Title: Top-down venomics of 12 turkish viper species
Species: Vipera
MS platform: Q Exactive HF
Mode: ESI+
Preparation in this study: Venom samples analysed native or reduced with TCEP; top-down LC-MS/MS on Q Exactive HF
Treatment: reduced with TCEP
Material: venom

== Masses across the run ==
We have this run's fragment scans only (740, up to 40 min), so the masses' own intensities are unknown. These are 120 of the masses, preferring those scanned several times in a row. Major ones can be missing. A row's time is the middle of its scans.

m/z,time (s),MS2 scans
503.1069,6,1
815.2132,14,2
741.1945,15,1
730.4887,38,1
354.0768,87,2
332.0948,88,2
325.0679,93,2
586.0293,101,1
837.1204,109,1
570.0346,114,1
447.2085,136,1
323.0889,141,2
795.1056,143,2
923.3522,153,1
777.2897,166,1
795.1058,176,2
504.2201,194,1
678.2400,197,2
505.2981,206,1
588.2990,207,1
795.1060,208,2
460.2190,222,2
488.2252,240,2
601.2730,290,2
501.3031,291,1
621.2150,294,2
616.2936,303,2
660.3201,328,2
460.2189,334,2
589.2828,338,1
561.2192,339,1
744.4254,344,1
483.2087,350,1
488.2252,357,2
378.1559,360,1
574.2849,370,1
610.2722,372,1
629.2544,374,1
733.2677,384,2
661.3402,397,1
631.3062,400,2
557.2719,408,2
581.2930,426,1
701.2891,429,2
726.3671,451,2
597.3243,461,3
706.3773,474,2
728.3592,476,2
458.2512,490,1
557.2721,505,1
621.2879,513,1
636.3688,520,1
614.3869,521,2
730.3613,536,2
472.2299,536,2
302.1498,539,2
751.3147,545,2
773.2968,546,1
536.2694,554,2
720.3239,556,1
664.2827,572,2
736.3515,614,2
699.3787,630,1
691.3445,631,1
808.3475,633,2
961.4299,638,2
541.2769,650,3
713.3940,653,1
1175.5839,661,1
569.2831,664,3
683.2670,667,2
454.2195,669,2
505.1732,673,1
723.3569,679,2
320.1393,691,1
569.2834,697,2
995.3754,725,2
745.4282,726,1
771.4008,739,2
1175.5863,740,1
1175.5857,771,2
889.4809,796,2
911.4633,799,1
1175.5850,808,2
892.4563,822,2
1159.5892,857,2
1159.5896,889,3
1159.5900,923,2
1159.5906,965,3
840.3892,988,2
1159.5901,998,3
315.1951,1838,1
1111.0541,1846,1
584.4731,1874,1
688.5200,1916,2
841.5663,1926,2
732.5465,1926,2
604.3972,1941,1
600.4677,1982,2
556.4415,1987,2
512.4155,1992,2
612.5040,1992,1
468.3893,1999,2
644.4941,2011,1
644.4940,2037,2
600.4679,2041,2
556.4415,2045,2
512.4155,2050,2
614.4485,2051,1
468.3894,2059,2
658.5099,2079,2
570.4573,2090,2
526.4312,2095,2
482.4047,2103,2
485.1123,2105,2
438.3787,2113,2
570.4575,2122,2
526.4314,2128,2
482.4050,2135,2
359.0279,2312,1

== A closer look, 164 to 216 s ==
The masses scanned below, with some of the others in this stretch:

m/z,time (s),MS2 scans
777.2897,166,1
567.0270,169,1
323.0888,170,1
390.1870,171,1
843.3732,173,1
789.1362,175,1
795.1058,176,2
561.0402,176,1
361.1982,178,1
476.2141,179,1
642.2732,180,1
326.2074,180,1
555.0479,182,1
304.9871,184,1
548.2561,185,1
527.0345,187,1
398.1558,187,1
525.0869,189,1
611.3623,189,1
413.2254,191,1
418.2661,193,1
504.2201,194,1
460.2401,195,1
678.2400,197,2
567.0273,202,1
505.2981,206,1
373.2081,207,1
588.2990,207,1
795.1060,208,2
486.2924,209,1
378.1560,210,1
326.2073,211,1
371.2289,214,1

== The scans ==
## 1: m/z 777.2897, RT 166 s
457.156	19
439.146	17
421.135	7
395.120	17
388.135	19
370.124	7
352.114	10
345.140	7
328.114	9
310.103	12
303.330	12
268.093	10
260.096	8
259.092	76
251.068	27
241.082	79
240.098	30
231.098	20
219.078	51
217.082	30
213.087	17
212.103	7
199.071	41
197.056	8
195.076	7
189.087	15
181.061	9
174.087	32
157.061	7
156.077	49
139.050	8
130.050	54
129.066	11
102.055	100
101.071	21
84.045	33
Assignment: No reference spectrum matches. No confident formula. By mass alone: 174.087 C6H12N3O3+, 157.061 C6H9N2O3+, 156.077 C6H10N3O2+, 139.050 C6H7N2O2+, 130.050 C5H8NO3+, 129.066 C5H9N2O2+, 102.055 C4H8NO2+, 101.071 C4H9N2O+, 84.045 C4H6NO+. Possible markers: 84.045 (glutamate or glutamine fragment).

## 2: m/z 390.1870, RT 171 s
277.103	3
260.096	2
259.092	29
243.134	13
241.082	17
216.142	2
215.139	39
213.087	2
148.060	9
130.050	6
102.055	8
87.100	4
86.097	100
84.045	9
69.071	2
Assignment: [M+H]+ of C16H27N3O8; a weak lead is Leu-Glu-Glu, CC(C)CC(N)C(=O)NC(CCC(=O)O)C(=O)NC(CCC(=O)O)C(=O)O or something close to it. Confidence 0.52. Likely class: Polypeptides.
Possible structures for C16H27N3O8 [M+H]+ (probability): 0.40 Leu-Glu-Glu, CC(C)CC(N)C(=O)NC(CCC(=O)O)C(=O)NC(CCC(=O)O)C(=O)O; 0.06 Ile-Glu-Glu, CCC(C)C(N)C(=O)NC(CCC(=O)O)C(=O)NC(CCC(=O)O)C(=O)O; 0.54 other
Peak assignments: 259.092 = C10H15N2O6+; 243.134 = C11H19N2O4+; 241.082 = C10H13N2O5+; 215.139 = C10H19N2O3+; 148.060 = C5H10NO4+; 130.050 = C5H8NO3+; 102.055 = C4H8NO2+; 86.097 = C5H12N+; 84.045 = C4H6NO+

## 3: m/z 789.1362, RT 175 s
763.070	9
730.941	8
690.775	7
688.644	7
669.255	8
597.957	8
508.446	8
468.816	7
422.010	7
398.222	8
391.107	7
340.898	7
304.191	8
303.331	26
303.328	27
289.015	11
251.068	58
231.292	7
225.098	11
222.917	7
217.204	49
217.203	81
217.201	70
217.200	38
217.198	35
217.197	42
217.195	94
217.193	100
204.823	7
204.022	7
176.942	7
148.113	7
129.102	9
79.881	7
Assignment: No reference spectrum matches. No confident formula. By mass alone: 148.113 C10H14N+.

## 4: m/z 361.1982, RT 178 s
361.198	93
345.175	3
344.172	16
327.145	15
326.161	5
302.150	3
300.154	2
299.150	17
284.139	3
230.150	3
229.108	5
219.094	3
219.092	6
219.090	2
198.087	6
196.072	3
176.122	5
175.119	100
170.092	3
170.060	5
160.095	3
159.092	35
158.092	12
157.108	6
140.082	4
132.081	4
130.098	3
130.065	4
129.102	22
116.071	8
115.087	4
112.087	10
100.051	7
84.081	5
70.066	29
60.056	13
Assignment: Ion C17H25N6O3+, likely [M+H]+ of C17H24N6O3; structure open. Confidence 0.97. Likely class: Carboxylic acids and derivatives.
Possible structures for C17H24N6O3 [M+H]+ (probability): 0.23 N=C(N)NCCCC(N)C(=O)NC(Cc1c[nH]c2ccccc12)C(=O)O; 0.16 tryptophylarginine, NC(N)=NCCCC(NC(=O)C(N)Cc1c[nH]c2ccccc12)C(=O)O; 0.09 NC(N)=NCCCC(N)C(=O)OC(=O)C(N)Cc1c[nH]c2ccccc12; 0.52 other
Peak assignments: 361.198 = C17H25N6O3+ (precursor); 299.150 = C16H19N4O2+ (loss of CH6N2O); 229.108 = C12H13N4O+; 219.092 = C15H11N2+; 198.087 = C8H12N3O3+; 175.119 = C6H15N4O2+; 170.060 = C11H8NO+; 159.092 = C10H11N2+; 158.092 = C6H12N3O2+; 157.108 = C6H13N4O+; 132.081 = C9H10N+; 116.071 = C5H10NO2+; 112.087 = C5H10N3+; 100.051 = C3H6N3O+; 84.081 = C5H10N+; 70.066 = C4H8N+

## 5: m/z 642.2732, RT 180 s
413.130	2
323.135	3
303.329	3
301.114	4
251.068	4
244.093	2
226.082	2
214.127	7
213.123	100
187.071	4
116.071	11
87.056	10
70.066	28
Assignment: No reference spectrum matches. No confident formula. By mass alone: 116.071 C5H10NO2+, 87.056 C3H7N2O+, 70.066 C4H8N+. Possible markers: 70.066 (proline immonium).

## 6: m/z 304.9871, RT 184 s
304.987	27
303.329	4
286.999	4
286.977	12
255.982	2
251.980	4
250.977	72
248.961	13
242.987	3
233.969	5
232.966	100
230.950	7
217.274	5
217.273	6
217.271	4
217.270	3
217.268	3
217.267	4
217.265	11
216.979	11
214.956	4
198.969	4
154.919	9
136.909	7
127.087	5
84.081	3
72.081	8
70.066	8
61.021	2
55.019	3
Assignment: Reads as inorganic or metal-containing ion. Confidence 0.80.

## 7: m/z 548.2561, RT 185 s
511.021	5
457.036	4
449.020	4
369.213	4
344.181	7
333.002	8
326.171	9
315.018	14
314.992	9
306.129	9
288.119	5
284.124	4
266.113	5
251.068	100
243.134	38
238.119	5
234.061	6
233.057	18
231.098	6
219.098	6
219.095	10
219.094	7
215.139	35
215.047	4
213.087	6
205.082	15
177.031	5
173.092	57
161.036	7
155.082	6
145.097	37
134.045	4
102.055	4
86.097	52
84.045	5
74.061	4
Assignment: Best ion formula, uncertain: C22H38N5O11+. Confidence 0.60.
Peak assignments: 288.119 = C11H18N3O6+; 266.113 = C12H16N3O4+; 251.068 = C11H11N2O5+; 243.134 = C11H19N2O4+; 238.119 = C11H16N3O3+; 233.057 = C11H9N2O4+; 231.098 = C9H15N2O5+; 219.098 = C8H15N2O5+; 215.139 = C10H19N2O3+; 213.087 = C9H13N2O4+; 205.082 = C7H13N2O5+; 173.092 = C7H13N2O3+; 155.082 = C7H11N2O2+; 145.097 = C6H13N2O2+; 102.055 = C4H8NO2+; 86.097 = C5H12N+; 84.045 = C4H6NO+

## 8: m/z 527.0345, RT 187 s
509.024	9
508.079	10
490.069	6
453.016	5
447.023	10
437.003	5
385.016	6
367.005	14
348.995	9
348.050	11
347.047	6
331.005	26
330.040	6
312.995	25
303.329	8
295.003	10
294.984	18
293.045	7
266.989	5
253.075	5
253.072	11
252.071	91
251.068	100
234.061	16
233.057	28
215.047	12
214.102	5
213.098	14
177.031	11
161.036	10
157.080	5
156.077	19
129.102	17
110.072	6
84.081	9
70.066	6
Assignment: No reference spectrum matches. No confident formula. By mass alone: 156.077 C6H10N3O2+, 110.072 C5H8N3+, 84.081 C5H10N+, 70.066 C4H8N+.

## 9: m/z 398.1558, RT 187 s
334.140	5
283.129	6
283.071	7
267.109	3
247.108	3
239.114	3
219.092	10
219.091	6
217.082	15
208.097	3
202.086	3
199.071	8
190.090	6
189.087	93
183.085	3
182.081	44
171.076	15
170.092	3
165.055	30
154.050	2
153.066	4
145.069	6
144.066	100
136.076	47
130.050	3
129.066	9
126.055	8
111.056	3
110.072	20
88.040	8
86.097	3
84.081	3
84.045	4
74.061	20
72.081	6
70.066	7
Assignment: Ion C17H24N3O8+, likely [M+H]+ of C17H23N3O8; structure open. Confidence 0.83.
Possible structures for C17H23N3O8 [M+H]+ (probability): 0.14 Thr-Asp-Tyr, CC(O)C(N)C(=O)NC(CC(=O)O)C(=O)NC(Cc1ccc(O)cc1)C(=O)O; 0.10 Ser-Glu-Tyr, NC(CO)C(=O)NC(CCC(=O)O)C(=O)NC(Cc1ccc(O)cc1)C(=O)O; 0.08 Glu-Ser-Tyr, NC(CCC(=O)O)C(=O)NC(CO)C(=O)NC(Cc1ccc(O)cc1)C(=O)O; 0.68 other
Peak assignments: 283.129 = C13H19N2O5+; 283.071 = C15H11N2O4+; 219.092 = C15H11N2+; 217.082 = C8H13N2O5+; 199.071 = C8H11N2O4+; 189.087 = C7H13N2O4+; 182.081 = C9H12NO3+; 171.076 = C7H11N2O3+; 165.055 = C9H9O3+; 153.066 = C7H9N2O2+; 144.066 = C6H10NO3+; 136.076 = C8H10NO+; 129.066 = C5H9N2O2+; 126.055 = C6H8NO2+; 110.072 = C5H8N3+; 88.040 = C3H6NO2+; 74.061 = C3H8NO+; 72.081 = C4H10N+; 70.066 = C4H8N+

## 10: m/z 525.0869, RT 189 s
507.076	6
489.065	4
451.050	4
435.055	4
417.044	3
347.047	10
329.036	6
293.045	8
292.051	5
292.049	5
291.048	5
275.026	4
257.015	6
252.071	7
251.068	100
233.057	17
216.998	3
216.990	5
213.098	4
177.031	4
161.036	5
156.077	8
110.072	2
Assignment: The ion is best explained as C22H12F3N8O5+.
Peak assignments: 292.049 = C11H7FN5O4+

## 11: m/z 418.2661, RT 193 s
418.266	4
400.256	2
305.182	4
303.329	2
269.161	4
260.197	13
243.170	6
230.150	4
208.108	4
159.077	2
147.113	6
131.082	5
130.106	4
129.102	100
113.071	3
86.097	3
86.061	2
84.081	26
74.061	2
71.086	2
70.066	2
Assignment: Ion C18H36N5O6+, likely [M+H]+ of C18H35N5O6; structure open. Confidence 0.98. Likely class: Polypeptides.
Peak assignments: 418.266 = C18H36N5O6+ (precursor); 260.197 = C12H26N3O3+; 243.170 = C12H23N2O3+; 230.150 = C10H20N3O3+; 208.108 = C10H14N3O2+; 147.113 = C6H15N2O2+; 131.082 = C5H11N2O2+; 84.081 = C5H10N+

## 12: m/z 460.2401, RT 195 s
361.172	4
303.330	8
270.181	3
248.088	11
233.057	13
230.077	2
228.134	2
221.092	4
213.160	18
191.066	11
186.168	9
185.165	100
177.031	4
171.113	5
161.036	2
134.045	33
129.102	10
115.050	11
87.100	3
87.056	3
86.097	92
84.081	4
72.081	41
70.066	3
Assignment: Ion C19H34N5O8+, likely [M+H]+ of C19H33N5O8; structure open. Confidence 0.99. Likely class: Polypeptides.
Peak assignments: 248.088 = C8H14N3O6+; 213.160 = C11H21N2O2+; 191.066 = C6H11N2O5+; 185.165 = C10H21N2O+; 171.113 = C8H15N2O2+; 134.045 = C4H8NO4+; 115.050 = C4H7N2O2+; 86.097 = C5H12N+; 72.081 = C4H10N+

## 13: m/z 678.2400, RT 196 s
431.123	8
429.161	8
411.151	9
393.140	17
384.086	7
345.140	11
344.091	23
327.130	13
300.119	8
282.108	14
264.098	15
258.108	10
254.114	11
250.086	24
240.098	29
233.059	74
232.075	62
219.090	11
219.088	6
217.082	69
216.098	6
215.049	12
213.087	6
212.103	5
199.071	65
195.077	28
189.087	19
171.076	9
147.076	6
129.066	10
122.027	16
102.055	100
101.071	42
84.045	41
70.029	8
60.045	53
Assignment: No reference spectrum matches. Ranked ion formulas (unconfirmed): C33H36N5O11+, score 0.09. By mass alone: 171.076 C7H11N2O3+, 147.076 C5H11N2O3+, 129.066 C5H9N2O2+, 102.055 C4H8NO2+, 101.071 C4H9N2O+, 84.045 C4H6NO+, 70.029 C3H4NO+. Possible markers: 84.045 (glutamate or glutamine fragment).

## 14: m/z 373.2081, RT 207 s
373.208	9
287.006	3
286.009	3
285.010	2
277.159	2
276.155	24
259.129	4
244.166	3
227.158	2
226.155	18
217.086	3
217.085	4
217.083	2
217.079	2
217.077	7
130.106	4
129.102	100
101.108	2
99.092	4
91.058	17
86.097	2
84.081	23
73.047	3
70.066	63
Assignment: [M+H]+ of C16H28N4O6; a weak lead is Pro-Lys-Glu, NCCCCC(NC(=O)C1CCCN1)C(=O)NC(CCC(=O)O)C(=O)O or something close to it. Confidence 0.52.
Possible structures for C16H28N4O6 [M+H]+ (probability): 0.19 Pro-Lys-Glu, NCCCCC(NC(=O)C1CCCN1)C(=O)NC(CCC(=O)O)C(=O)O; 0.81 other
Peak assignments: 373.208 = C16H29N4O6+ (precursor); 276.155 = C11H22N3O5+ (loss of C5H7NO); 259.129 = C11H19N2O5+; 226.155 = C11H20N3O2+; 99.092 = C5H11N2+; 84.081 = C5H10N+; 70.066 = C4H8N+

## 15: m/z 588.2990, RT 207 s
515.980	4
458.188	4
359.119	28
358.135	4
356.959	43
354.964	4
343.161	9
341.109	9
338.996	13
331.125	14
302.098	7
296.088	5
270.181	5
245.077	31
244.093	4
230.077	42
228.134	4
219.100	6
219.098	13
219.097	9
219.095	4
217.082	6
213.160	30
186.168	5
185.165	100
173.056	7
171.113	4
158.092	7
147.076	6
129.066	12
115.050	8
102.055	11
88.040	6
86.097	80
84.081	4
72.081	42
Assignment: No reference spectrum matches. No confident formula. By mass alone: 173.056 C6H9N2O4+, 158.092 C6H12N3O2+, 147.076 C5H11N2O3+, 129.066 C5H9N2O2+, 115.050 C4H7N2O2+, 102.055 C4H8NO2+, 88.040 C3H6NO2+, 86.097 C5H12N+, 72.081 C4H10N+. Possible markers: 86.097 (leucine or isoleucine immonium).

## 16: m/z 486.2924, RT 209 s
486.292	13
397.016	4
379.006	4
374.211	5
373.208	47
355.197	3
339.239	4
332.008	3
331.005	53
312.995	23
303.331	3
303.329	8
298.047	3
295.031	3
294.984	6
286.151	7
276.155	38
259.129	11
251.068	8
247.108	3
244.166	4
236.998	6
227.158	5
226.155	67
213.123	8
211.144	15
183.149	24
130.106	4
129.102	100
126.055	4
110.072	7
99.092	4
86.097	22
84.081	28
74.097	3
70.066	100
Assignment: Best ion formula, uncertain: C22H40N5O7+. Confidence 0.63.
Peak assignments: 486.292 = C22H40N5O7+ (precursor); 286.151 = C11H20N5O4+; 276.155 = C11H22N3O5+; 259.129 = C11H19N2O5+; 251.068 = C11H11N2O5+; 244.166 = C11H22N3O3+; 226.155 = C11H20N3O2+; 213.123 = C10H17N2O3+; 211.144 = C11H19N2O2+; 183.149 = C10H19N2O+; 110.072 = C5H8N3+; 86.097 = C5H12N+; 84.081 = C5H10N+; 70.066 = C4H8N+

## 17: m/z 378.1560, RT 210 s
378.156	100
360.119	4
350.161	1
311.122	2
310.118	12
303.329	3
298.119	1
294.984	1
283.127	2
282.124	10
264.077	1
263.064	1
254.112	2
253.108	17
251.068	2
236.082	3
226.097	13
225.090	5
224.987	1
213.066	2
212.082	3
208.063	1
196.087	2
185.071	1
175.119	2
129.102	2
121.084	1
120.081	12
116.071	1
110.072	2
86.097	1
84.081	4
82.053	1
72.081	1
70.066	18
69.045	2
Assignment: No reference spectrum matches. No confident formula. By mass alone: 120.081 C8H10N+, 110.072 C5H8N3+, 86.097 C5H12N+, 84.081 C5H10N+, 72.081 C4H10N+, 70.066 C4H8N+, 69.045 C3H5N2+. Possible markers: 120.081 (phenylalanine immonium), 84.081 (lysine or pipecolate immonium), 70.066 (proline immonium).

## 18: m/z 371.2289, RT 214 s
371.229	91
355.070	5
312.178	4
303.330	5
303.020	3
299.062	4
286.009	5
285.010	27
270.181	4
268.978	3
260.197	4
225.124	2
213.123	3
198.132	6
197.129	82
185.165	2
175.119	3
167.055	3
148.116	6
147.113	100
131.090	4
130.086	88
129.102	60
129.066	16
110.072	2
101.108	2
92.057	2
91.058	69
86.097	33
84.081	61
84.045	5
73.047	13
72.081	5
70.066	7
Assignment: Composition C17H31N4O5+; not identified further. Confidence 1.00.
Possible structures (probability): 0.21 Pyroglutamylisoleucyllysine, CCC(C)C(NC(=O)C1CCC(=O)N1)C(=O)NC(CCCCN)C(=O)O as [M+H]+; 0.07 PyroGlu-Leu-Lys, CC(C)CC(NC(=O)C1CCC(=O)N1)C(=O)NC(CCCCN)C(=O)O as [M+H]+; 0.04 glutamylisoleucyllysine, CCC(C)C(NC(=O)C(N)CCC(=O)O)C(=O)NC(CCCCN)C(=O)O as [M+H-H2O]+; 0.04 glutamylleucyllysine, CC(C)CC(NC(=O)C(N)CCC(=O)O)C(=O)NC(CCCCN)C(=O)O as [M+H-H2O]+; 0.64 other
Peak assignments: 371.229 = C17H31N4O5+ (precursor); 197.129 = C10H17N2O2+; 147.113 = C6H15N2O2+; 130.086 = C6H12NO2+; 129.066 = C5H9N2O2+; 86.097 = C5H12N+; 84.081 = C5H10N+; 84.045 = C4H6NO+; 72.081 = C4H10N+; 70.066 = C4H8N+

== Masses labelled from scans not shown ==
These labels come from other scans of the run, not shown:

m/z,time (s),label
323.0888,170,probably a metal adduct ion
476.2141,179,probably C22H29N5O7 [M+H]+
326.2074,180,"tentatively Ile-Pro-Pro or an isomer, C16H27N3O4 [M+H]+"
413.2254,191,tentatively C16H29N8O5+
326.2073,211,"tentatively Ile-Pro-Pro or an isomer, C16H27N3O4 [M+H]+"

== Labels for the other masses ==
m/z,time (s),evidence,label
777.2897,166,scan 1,unassigned
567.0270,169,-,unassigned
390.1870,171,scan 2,"tentatively Leu-Glu-Glu or an isomer, C16H27N3O8 [M+H]+"
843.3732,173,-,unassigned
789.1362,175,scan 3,unassigned
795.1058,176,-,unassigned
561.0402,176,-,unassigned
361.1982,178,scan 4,probably C17H24N6O3 [M+H]+
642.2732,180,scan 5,unassigned
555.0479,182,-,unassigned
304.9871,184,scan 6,probably an inorganic or metal-containing ion
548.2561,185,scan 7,tentatively C22H38N5O11+
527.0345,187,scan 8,unassigned
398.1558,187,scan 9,probably C17H23N3O8 [M+H]+
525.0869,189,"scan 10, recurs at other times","C22H12F3N8O5+ (perhaps background, or a peak's tail)"
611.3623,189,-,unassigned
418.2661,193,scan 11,probably C18H35N5O6 [M+H]+
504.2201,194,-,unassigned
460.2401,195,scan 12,probably C19H33N5O8 [M+H]+
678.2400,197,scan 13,unassigned
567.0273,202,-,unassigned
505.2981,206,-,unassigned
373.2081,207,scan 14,"tentatively Pro-Lys-Glu or an isomer, C16H28N4O6 [M+H]+"
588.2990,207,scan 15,unassigned
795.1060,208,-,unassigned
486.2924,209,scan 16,tentatively C22H40N5O7+
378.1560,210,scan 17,unassigned
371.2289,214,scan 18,C17H31N4O5+